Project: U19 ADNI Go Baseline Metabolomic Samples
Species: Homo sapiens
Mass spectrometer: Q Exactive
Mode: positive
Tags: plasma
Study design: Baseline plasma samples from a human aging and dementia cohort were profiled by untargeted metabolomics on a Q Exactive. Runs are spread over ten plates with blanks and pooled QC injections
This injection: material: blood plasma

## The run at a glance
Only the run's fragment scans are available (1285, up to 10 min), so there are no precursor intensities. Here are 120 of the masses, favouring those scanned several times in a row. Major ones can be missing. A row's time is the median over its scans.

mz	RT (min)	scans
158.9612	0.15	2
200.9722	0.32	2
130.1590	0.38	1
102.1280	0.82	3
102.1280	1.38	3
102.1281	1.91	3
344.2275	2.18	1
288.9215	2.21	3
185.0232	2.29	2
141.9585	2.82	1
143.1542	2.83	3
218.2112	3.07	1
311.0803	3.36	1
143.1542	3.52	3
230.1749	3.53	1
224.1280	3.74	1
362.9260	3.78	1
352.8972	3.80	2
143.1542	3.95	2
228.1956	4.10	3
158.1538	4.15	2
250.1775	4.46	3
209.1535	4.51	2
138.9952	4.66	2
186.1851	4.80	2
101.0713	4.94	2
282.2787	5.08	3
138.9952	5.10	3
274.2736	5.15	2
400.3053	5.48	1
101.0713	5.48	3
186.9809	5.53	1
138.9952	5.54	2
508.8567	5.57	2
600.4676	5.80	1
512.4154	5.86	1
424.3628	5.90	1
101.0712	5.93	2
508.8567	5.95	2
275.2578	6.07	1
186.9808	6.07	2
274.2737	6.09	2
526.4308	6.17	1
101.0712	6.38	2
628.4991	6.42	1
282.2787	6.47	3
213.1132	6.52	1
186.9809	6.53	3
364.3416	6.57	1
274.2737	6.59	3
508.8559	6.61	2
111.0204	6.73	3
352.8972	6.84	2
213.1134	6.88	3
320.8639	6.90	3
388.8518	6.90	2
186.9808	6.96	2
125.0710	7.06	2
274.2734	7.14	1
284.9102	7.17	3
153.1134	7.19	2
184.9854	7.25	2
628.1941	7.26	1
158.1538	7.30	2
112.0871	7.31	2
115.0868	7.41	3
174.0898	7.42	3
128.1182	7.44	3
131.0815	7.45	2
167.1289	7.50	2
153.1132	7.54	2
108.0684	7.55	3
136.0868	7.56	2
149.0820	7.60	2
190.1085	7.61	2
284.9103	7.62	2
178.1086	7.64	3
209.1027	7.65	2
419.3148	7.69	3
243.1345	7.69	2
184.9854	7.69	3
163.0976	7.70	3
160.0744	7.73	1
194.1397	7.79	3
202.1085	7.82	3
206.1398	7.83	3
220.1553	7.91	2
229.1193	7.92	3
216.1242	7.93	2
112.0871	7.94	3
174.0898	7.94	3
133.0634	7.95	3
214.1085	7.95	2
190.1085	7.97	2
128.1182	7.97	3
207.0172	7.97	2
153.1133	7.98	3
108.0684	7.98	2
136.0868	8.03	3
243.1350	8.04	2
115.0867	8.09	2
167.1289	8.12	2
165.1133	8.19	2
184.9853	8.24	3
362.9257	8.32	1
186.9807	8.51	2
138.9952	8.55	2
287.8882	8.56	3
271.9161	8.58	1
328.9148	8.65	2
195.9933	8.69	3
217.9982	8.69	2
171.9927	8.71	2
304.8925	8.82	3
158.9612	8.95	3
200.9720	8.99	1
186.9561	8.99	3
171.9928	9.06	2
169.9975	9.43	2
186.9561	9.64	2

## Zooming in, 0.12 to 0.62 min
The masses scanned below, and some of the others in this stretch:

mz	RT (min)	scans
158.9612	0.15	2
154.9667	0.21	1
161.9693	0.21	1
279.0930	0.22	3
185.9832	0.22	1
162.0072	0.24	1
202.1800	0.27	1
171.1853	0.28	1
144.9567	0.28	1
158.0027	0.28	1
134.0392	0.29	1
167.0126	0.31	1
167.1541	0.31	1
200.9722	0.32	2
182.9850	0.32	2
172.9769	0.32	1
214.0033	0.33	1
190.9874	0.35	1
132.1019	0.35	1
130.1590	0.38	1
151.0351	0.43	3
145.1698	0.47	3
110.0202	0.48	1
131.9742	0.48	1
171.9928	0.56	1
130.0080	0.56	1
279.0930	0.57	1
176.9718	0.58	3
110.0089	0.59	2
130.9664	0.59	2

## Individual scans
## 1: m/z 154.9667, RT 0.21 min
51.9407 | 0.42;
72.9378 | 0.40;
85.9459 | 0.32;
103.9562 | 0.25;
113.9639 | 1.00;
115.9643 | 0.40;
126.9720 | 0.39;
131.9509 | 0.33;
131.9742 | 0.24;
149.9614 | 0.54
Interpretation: Reads as inorganic or metal-containing ion.

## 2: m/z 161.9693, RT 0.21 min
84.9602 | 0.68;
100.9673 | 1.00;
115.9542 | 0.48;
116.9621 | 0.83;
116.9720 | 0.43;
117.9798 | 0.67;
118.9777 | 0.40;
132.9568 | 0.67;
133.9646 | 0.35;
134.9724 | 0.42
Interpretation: Reads as inorganic or metal-containing ion.

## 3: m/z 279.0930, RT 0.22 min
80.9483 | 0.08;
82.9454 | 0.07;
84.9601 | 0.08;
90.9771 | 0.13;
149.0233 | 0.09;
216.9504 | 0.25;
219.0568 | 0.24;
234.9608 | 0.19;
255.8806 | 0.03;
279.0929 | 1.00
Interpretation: Ion formula probably C18H16OP+.

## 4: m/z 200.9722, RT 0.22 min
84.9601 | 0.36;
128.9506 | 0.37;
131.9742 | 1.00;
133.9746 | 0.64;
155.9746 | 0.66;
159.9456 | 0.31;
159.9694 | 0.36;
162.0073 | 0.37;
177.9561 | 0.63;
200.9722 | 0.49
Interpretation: Likely iron adduct ion: FeC5H7NO4+.

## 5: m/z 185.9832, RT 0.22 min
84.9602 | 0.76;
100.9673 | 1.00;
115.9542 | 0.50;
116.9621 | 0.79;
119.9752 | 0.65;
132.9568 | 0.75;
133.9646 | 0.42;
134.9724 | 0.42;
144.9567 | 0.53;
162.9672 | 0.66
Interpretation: Reads as inorganic or metal-containing ion.

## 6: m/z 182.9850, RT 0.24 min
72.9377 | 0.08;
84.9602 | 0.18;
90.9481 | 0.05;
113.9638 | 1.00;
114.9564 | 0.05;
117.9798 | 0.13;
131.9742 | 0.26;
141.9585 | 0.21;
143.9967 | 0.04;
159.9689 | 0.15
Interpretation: Reads as inorganic or metal-containing ion.

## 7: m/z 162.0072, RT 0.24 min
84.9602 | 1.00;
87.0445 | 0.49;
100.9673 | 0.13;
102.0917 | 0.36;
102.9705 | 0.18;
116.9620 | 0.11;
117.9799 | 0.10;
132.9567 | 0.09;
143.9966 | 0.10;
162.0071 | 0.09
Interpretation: Reads as inorganic or metal-containing ion.

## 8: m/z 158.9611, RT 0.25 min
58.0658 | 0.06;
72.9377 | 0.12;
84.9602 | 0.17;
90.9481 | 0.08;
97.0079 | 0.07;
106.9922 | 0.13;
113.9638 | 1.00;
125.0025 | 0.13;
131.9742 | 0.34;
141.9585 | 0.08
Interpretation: Reads as inorganic or metal-containing ion.

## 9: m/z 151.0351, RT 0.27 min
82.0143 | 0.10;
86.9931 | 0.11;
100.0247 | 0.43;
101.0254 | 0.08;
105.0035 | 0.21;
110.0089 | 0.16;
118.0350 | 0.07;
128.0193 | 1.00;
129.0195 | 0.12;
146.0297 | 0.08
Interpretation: Likely magnesium adduct ion: MgC5H7N2O2+.

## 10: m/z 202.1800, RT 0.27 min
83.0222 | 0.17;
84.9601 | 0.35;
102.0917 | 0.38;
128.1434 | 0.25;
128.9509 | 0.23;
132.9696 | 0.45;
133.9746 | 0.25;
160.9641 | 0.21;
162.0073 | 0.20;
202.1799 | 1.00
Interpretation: Ion C11H24NO2+, likely [M+H]+ of C11H23NO2; structure open. Much of the strong signal is not assigned to this ion.

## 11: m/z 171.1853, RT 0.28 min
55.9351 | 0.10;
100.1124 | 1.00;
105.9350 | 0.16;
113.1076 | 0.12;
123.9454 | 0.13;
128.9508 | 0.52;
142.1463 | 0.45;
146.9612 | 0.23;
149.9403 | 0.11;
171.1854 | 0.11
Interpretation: Ion C10H23N2+, likely [M+H]+ of C10H22N2; structure open.
Peaks: m/z 171.1854 precursor; m/z 113.1076 C6H13N2+ (loss of C4H10); m/z 100.1124 C6H14N+ (loss of C4H9N)

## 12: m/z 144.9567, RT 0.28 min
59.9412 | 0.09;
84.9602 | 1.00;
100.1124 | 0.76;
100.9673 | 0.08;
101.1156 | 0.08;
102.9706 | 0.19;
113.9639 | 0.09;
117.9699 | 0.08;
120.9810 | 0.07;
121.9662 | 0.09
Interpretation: Reads as inorganic or metal-containing ion.

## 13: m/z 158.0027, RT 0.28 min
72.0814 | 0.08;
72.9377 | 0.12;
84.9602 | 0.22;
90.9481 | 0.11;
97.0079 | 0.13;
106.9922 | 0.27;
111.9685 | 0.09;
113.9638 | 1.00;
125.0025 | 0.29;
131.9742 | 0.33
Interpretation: Reads as inorganic or metal-containing ion.

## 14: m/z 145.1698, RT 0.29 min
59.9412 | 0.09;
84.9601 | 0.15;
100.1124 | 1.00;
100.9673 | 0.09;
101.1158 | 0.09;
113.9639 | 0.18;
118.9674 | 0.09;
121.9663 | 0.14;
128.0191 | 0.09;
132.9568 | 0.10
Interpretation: Ion C8H21N2+, likely [M+H]+ of C8H20N2; structure open. Likely class: Organonitrogen compounds.
Chance of each structure for C8H20N2 [M+H]+: 30% N,N'-diethylbutane-1,4-diamine, CCNCCCCNCC; 70% other
Peaks: m/z 100.1124 C6H14N+ (loss of C2H7N)

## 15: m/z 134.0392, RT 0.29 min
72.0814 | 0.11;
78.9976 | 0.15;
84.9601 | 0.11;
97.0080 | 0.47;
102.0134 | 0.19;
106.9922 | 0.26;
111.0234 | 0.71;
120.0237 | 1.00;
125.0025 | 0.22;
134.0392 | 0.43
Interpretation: Precursor loses CH4O to 102.0134.

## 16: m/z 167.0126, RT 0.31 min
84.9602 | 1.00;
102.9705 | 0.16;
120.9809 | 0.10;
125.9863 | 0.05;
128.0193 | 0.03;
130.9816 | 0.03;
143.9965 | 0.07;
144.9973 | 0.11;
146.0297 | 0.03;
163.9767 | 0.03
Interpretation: Reads as inorganic or metal-containing ion.

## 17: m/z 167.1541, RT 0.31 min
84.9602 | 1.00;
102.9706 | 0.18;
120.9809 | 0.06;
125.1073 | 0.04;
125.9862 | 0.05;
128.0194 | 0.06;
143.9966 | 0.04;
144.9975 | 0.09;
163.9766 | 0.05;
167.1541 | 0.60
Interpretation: Ion formula probably C10H19N2+. The call may need more than this one scan. Much of the strong signal is not assigned to this ion.

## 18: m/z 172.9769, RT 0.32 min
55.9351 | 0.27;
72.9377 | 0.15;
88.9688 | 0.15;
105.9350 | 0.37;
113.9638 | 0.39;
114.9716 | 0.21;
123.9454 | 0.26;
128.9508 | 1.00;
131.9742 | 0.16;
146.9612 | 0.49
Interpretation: Reads as inorganic or metal-containing ion.

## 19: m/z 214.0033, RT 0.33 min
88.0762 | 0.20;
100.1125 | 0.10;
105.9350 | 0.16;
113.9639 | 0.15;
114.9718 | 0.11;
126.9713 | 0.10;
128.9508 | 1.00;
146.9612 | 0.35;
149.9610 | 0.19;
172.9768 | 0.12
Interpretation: Reads as inorganic or metal-containing ion.

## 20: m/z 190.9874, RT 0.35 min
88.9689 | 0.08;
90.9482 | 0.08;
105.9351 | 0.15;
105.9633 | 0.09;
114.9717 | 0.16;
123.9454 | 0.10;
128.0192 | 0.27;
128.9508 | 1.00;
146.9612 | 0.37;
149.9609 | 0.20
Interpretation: Reads as inorganic or metal-containing ion.

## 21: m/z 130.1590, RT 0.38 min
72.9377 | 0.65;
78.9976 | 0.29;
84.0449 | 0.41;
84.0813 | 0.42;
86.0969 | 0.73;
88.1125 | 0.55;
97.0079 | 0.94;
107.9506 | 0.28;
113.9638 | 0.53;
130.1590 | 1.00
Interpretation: Composition C8H20N+; not identified further. A better scan would help confirm this. Much of the strong signal is not assigned to this ion.

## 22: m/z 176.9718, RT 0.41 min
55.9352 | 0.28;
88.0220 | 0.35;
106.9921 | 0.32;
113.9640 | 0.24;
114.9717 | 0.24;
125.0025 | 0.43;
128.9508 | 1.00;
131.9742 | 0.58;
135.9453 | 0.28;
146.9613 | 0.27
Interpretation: Reads as inorganic or metal-containing ion.

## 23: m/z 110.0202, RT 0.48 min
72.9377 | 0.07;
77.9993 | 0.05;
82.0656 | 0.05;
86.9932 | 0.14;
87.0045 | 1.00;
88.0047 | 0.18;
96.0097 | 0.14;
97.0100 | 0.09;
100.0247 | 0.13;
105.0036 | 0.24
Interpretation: Reads as inorganic or metal-containing ion.

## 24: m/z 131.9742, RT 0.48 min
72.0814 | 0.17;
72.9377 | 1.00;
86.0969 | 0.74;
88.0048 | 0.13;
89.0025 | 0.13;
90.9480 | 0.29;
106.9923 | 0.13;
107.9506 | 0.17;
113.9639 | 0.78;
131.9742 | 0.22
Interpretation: Likely iron adduct ion: FeC2H6NO2+.

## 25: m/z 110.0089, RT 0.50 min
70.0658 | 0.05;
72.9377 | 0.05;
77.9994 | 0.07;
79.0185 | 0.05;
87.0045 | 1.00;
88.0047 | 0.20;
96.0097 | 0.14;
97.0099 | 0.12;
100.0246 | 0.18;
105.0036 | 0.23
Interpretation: Likely magnesium adduct ion: MgC3H4NO2+.

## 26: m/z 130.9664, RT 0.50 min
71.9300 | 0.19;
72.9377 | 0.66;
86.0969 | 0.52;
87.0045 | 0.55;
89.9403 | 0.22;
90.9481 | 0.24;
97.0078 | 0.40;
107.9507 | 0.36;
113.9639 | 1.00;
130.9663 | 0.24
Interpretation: Likely iron adduct ion: FeC2H5NO2+.

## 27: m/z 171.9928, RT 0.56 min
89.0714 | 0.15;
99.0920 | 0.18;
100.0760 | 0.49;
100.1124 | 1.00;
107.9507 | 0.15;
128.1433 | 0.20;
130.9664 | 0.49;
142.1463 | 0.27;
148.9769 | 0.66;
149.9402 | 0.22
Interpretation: Reads as inorganic or metal-containing ion.

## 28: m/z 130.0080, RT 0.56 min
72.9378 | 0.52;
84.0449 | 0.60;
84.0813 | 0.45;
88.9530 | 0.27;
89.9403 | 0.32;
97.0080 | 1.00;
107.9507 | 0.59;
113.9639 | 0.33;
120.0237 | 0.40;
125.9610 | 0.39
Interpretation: No confident match or formula.

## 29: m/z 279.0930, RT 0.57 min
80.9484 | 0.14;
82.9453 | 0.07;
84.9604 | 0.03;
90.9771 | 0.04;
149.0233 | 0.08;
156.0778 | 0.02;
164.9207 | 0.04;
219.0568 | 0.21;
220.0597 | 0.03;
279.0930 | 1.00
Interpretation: Ion formula probably C18H16OP+. A better scan would help confirm this.

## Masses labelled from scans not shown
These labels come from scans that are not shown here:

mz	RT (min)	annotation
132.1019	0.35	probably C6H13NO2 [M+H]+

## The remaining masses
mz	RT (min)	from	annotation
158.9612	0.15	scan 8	probably an inorganic or metal-containing ion
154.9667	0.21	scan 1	probably an inorganic or metal-containing ion
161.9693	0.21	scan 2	probably an inorganic or metal-containing ion
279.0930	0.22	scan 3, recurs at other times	tentatively C18H16OP+ (perhaps background, or a peak's tail)
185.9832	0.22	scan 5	probably an inorganic or metal-containing ion
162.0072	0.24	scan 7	probably an inorganic or metal-containing ion
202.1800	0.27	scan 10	probably C11H23NO2 [M+H]+ (the spectrum may be mixed)
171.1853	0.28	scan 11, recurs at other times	probably C10H22N2 [M+H]+ (perhaps background, or a peak's tail)
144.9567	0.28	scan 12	probably an inorganic or metal-containing ion
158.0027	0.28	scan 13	probably an inorganic or metal-containing ion
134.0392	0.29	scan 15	unknown
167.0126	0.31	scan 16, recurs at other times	probably an inorganic or metal-containing ion (perhaps background, or a peak's tail)
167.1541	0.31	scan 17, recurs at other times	tentatively C10H19N2+ (the spectrum may be mixed) (perhaps background, or a peak's tail)
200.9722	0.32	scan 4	probably an iron adduct ion
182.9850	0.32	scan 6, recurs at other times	probably an inorganic or metal-containing ion (perhaps background, or a peak's tail)
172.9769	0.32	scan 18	probably an inorganic or metal-containing ion
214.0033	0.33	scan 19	probably an inorganic or metal-containing ion
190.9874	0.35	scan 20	probably an inorganic or metal-containing ion
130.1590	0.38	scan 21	probably C8H20N+ (the spectrum may be mixed)
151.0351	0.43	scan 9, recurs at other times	probably a magnesium adduct ion (perhaps background, or a peak's tail)
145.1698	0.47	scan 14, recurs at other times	probably C8H20N2 [M+H]+ (perhaps background, or a peak's tail)
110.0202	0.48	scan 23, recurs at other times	probably an inorganic or metal-containing ion (perhaps background, or a peak's tail)
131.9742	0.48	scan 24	probably an iron adduct ion
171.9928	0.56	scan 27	probably an inorganic or metal-containing ion
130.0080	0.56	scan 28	unknown
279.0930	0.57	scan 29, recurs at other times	tentatively C18H16OP+ (perhaps background, or a peak's tail)
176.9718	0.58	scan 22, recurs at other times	probably an inorganic or metal-containing ion (perhaps background, or a peak's tail)
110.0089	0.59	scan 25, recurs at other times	probably a magnesium adduct ion (perhaps background, or a peak's tail)
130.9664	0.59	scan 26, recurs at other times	probably an iron adduct ion (perhaps background, or a peak's tail)